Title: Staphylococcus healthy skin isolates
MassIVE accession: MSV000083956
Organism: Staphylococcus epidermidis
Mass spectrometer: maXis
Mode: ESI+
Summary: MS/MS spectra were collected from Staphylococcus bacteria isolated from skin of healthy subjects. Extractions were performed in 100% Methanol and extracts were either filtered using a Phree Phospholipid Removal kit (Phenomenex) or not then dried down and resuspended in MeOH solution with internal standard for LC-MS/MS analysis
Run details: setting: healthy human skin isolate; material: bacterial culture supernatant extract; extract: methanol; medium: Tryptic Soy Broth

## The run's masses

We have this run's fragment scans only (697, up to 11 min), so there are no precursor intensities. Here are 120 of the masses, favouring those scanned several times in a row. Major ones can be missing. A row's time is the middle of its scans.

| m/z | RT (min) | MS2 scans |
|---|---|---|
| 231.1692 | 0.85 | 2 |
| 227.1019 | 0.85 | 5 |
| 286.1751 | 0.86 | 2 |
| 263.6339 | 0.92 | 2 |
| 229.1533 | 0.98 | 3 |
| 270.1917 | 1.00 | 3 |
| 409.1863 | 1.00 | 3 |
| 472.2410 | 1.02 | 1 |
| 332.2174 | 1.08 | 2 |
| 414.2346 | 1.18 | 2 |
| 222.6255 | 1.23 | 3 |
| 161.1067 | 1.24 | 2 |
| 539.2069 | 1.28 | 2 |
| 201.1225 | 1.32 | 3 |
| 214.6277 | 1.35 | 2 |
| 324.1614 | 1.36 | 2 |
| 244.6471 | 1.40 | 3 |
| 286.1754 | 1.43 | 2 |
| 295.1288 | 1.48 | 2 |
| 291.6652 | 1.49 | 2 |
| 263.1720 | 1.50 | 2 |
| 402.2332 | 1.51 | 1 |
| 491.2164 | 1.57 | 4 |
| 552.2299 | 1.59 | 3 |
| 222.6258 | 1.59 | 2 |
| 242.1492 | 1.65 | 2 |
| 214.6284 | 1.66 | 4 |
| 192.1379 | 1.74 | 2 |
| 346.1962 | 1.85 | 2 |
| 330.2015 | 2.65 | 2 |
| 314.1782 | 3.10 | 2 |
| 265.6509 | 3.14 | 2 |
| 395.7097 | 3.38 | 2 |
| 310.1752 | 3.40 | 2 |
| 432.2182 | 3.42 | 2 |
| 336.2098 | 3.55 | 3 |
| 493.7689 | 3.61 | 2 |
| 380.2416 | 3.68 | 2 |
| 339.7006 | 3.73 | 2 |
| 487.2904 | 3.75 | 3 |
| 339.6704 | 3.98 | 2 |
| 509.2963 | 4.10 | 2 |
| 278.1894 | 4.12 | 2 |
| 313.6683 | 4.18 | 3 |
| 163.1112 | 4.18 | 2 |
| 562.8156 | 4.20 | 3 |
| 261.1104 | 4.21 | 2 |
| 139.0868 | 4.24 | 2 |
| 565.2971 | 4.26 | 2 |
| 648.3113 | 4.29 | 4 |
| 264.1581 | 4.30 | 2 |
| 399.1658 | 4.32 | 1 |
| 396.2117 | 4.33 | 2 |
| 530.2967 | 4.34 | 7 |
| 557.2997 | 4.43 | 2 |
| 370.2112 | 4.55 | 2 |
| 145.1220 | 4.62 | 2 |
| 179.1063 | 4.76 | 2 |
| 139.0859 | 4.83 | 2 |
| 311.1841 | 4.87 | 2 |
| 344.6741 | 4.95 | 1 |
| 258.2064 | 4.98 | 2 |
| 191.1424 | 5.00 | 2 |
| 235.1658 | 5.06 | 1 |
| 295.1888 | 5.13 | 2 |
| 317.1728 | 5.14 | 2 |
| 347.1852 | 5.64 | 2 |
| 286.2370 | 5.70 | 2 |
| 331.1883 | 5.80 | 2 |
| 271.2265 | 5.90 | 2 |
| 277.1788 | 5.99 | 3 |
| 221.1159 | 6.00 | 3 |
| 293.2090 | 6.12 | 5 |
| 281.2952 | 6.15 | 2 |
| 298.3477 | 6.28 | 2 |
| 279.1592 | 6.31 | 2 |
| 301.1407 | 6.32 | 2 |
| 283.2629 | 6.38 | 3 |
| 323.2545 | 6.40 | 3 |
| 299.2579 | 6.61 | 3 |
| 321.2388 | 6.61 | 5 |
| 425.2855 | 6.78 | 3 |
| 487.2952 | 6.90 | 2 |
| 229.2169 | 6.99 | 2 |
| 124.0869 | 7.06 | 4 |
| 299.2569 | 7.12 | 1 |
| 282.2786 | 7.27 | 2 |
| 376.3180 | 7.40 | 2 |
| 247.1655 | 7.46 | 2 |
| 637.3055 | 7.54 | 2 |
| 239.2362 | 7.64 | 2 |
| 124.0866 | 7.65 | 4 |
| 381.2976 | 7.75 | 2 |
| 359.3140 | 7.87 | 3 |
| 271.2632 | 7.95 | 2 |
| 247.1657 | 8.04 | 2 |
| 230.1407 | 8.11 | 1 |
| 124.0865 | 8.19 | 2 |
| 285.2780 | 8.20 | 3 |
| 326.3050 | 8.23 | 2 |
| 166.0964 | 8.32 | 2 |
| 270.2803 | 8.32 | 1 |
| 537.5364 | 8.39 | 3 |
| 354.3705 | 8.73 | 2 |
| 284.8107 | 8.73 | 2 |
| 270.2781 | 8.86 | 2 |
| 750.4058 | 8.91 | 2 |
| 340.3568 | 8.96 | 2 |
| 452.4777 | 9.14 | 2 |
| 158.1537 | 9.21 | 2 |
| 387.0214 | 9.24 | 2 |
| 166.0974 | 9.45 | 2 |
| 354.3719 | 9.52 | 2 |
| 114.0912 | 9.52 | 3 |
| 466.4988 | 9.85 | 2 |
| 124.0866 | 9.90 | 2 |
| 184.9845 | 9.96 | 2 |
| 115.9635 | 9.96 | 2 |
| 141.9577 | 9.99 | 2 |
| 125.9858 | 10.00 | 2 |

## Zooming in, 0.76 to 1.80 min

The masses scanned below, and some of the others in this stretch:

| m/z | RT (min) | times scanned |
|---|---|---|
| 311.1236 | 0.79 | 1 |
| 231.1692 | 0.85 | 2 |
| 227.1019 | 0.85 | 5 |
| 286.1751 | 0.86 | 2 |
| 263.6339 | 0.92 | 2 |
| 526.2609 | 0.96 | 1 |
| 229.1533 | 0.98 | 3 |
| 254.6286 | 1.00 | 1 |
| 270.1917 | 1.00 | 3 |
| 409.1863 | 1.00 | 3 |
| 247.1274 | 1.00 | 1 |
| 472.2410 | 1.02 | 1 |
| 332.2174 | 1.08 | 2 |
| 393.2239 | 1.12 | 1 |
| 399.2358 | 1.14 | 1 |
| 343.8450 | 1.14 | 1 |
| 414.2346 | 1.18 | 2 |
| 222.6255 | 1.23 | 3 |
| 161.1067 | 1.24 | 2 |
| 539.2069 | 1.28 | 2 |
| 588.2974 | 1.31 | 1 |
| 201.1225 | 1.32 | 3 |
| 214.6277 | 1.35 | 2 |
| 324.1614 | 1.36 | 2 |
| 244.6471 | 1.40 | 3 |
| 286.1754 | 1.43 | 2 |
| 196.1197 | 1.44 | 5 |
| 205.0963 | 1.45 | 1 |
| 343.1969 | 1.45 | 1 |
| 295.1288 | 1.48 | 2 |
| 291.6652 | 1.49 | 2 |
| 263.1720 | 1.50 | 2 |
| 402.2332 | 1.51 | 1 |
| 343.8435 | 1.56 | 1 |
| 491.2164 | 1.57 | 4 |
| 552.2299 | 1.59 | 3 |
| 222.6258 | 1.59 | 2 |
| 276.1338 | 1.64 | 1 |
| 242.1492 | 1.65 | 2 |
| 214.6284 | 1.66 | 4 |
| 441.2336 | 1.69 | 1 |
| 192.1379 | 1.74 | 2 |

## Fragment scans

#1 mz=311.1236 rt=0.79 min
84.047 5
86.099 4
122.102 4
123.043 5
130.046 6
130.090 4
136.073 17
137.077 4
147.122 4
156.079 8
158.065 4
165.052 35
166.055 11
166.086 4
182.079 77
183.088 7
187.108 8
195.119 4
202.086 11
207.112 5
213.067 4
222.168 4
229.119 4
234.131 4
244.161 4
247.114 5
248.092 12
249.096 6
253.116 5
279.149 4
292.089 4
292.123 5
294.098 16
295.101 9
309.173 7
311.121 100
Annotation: Neutral losses: NH3 to 294.098. Likely Glutamyltyrosine, NC(CCC(=O)NC(Cc1ccc(O)cc1)C(=O)O)C(=O)O or a close isomer (C14H18N2O6, [M+H]+). (p = 0.74).
Candidates for C14H18N2O6 [M+H]+, with the chance of each:
Glutamyltyrosine, NC(CCC(=O)NC(Cc1ccc(O)cc1)C(=O)O)C(=O)O: 0.45
alpha-Glutamyl-Tyrosine, NC(CCC(=O)O)C(=O)NC(Cc1ccc(O)cc1)C(=O)O: 0.09
NC(CCC(=O)NC(Cc1cccc(O)c1)C(=O)O)C(=O)O (in silico): 0.05
other: 0.41

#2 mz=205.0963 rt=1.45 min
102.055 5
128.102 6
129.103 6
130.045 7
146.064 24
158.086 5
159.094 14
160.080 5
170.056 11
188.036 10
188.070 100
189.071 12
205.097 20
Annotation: Neutral losses: NH3 to 188.070. Likely Tryptophan, NC(Cc1c[nH]c2ccccc12)C(=O)O (C11H12N2O2, [M+H]+). (p = 0.72). Likely class: Indoles and derivatives. This scan alone may not settle the call.
Candidates for C11H12N2O2 [M+H]+, with the chance of each:
Tryptophan, NC(Cc1c[nH]c2ccccc12)C(=O)O: 0.72
other: 0.28

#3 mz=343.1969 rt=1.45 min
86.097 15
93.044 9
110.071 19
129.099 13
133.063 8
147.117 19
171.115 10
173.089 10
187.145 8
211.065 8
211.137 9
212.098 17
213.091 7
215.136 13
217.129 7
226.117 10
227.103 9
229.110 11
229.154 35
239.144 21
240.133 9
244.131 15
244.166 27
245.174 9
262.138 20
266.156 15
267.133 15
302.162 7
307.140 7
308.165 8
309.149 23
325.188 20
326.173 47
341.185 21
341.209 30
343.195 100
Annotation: Neutral losses: NH3 to 326.173, H2O to 325.188. Tentative composition C15H27N4O5+. This scan alone may not settle the call. (p = 0.70)

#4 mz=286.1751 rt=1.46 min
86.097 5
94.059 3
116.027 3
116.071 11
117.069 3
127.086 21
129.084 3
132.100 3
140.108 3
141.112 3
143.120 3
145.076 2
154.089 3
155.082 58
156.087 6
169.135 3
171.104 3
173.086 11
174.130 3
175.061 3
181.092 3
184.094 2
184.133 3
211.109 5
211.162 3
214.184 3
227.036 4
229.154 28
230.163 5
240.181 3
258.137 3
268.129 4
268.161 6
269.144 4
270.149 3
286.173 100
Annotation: Peaks explained: 229.154 C11H21N2O3+, 155.082 C7H11N2O2+, 127.086 C6H11N2O+, 116.071 C5H10NO2+. Tentative composition C13H24N3O4+. (p = 0.69).
Candidates for C13H23N3O4 [M+H]+, with the chance of each:
Gly-Pro-Leu, CC(C)CC(NC(=O)C1CCCN1C(=O)CN)C(=O)O: 0.15
Gly-Pro-Ile, CCC(C)C(NC(=O)C1CCCN1C(=O)CN)C(=O)O: 0.06
CC(C)CC1NC(=O)C(CCN)NC(=O)C(C)OC1=O (in silico): 0.04
CC(C)C1C(=O)N(C)CC(=O)N(C)C(CO)C(=O)N1C (in silico): 0.03
other: 0.72

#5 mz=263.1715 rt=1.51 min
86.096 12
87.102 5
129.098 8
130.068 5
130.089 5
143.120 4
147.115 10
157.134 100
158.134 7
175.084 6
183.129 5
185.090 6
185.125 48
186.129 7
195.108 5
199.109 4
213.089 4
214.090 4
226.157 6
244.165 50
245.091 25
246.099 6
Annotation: Neutral losses: C6H6 to 185.125. Fragments with one fitting formula: 86.096 C5H12N+.

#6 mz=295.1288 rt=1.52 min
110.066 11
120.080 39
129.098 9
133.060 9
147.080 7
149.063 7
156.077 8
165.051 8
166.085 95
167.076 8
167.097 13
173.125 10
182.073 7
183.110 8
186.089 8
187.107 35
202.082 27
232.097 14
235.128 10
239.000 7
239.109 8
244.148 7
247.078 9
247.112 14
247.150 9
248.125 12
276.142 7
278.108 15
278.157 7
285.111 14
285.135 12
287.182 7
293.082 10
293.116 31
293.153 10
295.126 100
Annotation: Neutral losses: C5H7NO3 to 166.085. [M+H]+ of C14H18N2O5; best candidate, uncertain: Glutamylphenylalanine, NC(CCC(=O)NC(Cc1ccccc1)C(=O)O)C(=O)O. (p = 0.56).
Candidates for C14H18N2O5 [M+H]+, with the chance of each:
Glutamylphenylalanine, NC(CCC(=O)NC(Cc1ccccc1)C(=O)O)C(=O)O: 0.56
4-amino-4-[(1-carboxy-2-phenylethyl)carbamoyl]butanoic acid, NC(CCC(=O)O)C(=O)NC(Cc1ccccc1)C(=O)O: 0.08
Gaburedin A, O=C(O)CCCNC(=O)NC(Cc1ccccc1)C(=O)O: 0.08
other: 0.28

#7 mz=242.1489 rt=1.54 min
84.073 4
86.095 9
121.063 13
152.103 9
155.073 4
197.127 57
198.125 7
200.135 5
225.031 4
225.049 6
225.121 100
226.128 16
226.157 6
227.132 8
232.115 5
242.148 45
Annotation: Neutral losses: NH3 to 225.121, CH3NO to 197.127. [M+H]+ of C11H19N3O3; a weak lead is CC(C)CC1NC(=O)C(CCC(N)=O)NC1=O or something close to it. (p = 0.68) Likely class: Carboxylic acids and derivatives.

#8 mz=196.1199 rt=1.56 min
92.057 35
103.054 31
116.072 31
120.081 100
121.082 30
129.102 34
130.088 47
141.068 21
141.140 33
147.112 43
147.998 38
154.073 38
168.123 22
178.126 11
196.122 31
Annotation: Neutral losses: C3H6 to 154.073. Fragments with one fitting formula: 141.140 C8H17N2+.

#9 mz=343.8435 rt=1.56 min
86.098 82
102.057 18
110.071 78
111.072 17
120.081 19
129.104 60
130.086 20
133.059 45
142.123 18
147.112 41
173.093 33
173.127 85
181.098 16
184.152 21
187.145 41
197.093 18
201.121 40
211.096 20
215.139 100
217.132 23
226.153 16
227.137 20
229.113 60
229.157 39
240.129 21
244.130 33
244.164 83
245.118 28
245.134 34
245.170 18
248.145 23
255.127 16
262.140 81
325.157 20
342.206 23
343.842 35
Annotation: Fragments with one fitting formula: 129.104 C6H13N2O+, 86.098 C5H12N+. Often a marker: 86.098 (leucine or isoleucine immonium); isomers are possible.

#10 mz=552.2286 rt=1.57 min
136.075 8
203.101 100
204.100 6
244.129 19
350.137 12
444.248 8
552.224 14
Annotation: C24H34N5O10+; most likely C24H33N5O10 as [M+H]+. No structure assigned. This scan alone may not settle the call. (p = 0.93).
Candidates for C24H33N5O10 [M+H]+, with the chance of each:
CC(NC(=O)C(N)CC(=O)O)C(=O)NC(Cc1ccc(O)cc1)C(=O)N1CCCC1C(=O)NC(CO)C(=O)O: 0.49
other: 0.51

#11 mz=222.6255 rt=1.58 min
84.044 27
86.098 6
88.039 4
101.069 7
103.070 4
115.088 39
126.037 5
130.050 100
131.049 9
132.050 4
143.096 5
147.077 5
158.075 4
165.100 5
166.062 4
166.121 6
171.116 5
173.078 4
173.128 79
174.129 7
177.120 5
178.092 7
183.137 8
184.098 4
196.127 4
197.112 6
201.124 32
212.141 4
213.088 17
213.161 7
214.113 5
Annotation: Unknown.

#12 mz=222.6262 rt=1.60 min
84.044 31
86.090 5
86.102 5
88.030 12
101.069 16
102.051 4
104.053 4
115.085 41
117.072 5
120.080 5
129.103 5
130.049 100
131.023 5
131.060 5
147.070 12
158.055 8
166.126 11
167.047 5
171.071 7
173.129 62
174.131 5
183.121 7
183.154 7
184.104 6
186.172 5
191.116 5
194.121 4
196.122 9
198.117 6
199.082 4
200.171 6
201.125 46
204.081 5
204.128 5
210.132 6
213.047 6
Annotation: No confident match or formula.

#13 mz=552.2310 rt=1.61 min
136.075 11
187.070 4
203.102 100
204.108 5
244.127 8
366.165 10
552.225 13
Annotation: [M+H]+ of C24H33N5O10; a weak lead is CC(NC(=O)C(N)CC(=O)O)C(=O)NC(Cc1ccc(O)cc1)C(=O)N1CCCC1C(=O)NC(CO)C(=O)O or something close to it. (p = 0.52)

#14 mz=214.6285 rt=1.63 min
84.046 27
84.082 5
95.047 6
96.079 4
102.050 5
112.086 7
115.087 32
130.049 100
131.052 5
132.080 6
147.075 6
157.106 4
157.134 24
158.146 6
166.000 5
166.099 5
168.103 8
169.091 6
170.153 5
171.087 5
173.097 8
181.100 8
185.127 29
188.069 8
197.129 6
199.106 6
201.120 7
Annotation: No confident match or formula.

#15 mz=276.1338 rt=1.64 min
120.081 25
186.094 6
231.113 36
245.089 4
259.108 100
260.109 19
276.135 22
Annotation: Neutral losses: NH3 to 259.108, CH3NO to 231.113. [M+H]+ of C14H17N3O3; a weak lead is Cyclo(S-Phe-S-Gln), NC(=O)CCC1NC(=O)C(Cc2ccccc2)NC1=O or something close to it. (p = 0.62)

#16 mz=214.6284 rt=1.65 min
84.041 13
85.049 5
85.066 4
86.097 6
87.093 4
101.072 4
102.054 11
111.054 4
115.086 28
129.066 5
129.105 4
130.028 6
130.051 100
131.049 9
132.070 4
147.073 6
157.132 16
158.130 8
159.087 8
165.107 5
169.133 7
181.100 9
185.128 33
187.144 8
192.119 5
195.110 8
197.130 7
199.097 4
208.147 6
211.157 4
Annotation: Unknown.

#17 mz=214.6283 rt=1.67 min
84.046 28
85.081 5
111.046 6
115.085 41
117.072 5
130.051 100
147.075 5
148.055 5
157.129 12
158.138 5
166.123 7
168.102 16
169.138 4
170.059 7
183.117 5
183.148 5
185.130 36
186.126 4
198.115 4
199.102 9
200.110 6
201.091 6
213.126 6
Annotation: Unassigned.

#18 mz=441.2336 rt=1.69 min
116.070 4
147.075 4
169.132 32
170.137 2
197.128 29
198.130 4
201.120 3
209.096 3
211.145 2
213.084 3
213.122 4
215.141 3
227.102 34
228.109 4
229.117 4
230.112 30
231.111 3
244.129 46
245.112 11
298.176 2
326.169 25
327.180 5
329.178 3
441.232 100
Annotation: Assigned ions: 244.129 C10H18N3O4+, 227.102 C10H15N2O4+, 169.132 C9H17N2O+. C20H33N4O7+; most likely C20H32N4O7 as [M+H]+. No structure assigned. (p = 0.81).
Candidates for C20H32N4O7 [M+H]+, with the chance of each:
CC(C)C(NC(=O)C1CCCN1)C(=O)NC(CCC(=O)O)C(=O)N1CCCC1C(=O)O (in silico): 0.11
other: 0.89

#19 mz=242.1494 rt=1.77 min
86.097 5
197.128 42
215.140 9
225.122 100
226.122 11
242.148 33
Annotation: Neutral losses: NH3 to 225.122, CH3NO to 197.128. Likely CC(C)CC1NC(=O)C(CCC(N)=O)NC1=O or a close isomer (C11H19N3O3, [M+H]+). (p = 0.72) Likely class: Carboxylic acids and derivatives.

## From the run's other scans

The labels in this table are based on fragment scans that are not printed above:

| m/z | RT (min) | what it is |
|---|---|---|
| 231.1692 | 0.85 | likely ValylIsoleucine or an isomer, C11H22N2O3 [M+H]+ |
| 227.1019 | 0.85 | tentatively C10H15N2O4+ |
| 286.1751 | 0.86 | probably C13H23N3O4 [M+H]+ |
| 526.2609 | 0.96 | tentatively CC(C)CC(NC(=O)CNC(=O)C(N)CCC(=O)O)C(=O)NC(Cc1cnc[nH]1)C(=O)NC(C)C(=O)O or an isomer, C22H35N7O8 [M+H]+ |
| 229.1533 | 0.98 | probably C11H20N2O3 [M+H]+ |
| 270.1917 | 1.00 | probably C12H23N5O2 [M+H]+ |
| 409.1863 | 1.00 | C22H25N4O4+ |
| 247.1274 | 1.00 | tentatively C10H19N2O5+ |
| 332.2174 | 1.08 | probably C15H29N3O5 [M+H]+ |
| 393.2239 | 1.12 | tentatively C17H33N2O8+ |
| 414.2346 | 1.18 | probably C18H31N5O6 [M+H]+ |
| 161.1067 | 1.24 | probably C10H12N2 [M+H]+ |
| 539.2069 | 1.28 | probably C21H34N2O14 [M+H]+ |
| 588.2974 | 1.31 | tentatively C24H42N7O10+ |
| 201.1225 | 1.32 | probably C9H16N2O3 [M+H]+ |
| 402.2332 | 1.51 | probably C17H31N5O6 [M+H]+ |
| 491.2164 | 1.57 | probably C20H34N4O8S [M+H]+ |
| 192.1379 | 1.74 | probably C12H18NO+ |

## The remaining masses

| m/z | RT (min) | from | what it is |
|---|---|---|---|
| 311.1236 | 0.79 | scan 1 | likely Glutamyltyrosine or an isomer, C14H18N2O6 [M+H]+ |
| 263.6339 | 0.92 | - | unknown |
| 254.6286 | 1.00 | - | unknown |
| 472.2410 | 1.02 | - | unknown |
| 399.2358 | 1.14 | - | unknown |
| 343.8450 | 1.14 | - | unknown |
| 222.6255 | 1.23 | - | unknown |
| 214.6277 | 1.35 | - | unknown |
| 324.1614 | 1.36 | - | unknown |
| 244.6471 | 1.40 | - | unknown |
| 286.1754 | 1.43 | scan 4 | tentatively C13H24N3O4+ |
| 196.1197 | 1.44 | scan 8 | unknown |
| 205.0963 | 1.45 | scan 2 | likely Tryptophan, C11H12N2O2 [M+H]+ |
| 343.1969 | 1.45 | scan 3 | tentatively C15H27N4O5+ |
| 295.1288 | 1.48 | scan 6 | tentatively Glutamylphenylalanine, C14H18N2O5 [M+H]+ |
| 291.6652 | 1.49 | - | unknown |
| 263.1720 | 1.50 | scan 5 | unknown |
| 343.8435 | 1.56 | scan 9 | unknown |
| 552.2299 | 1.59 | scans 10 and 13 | tentatively CC(NC(=O)C(N)CC(=O)O)C(=O)NC(Cc1ccc(O)cc1)C(=O)N1CCCC1C(=O)NC(CO)C(=O)O or an isomer, C24H33N5O10 [M+H]+ |
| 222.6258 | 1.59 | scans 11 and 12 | unknown |
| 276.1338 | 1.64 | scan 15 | tentatively Cyclo(S-Phe-S-Gln) or an isomer, C14H17N3O3 [M+H]+ |
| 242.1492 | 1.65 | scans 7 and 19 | likely CC(C)CC1NC(=O)C(CCC(N)=O)NC1=O or an isomer, C11H19N3O3 [M+H]+ |
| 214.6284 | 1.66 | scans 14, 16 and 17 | unknown |
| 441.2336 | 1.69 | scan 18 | probably C20H32N4O7 [M+H]+ |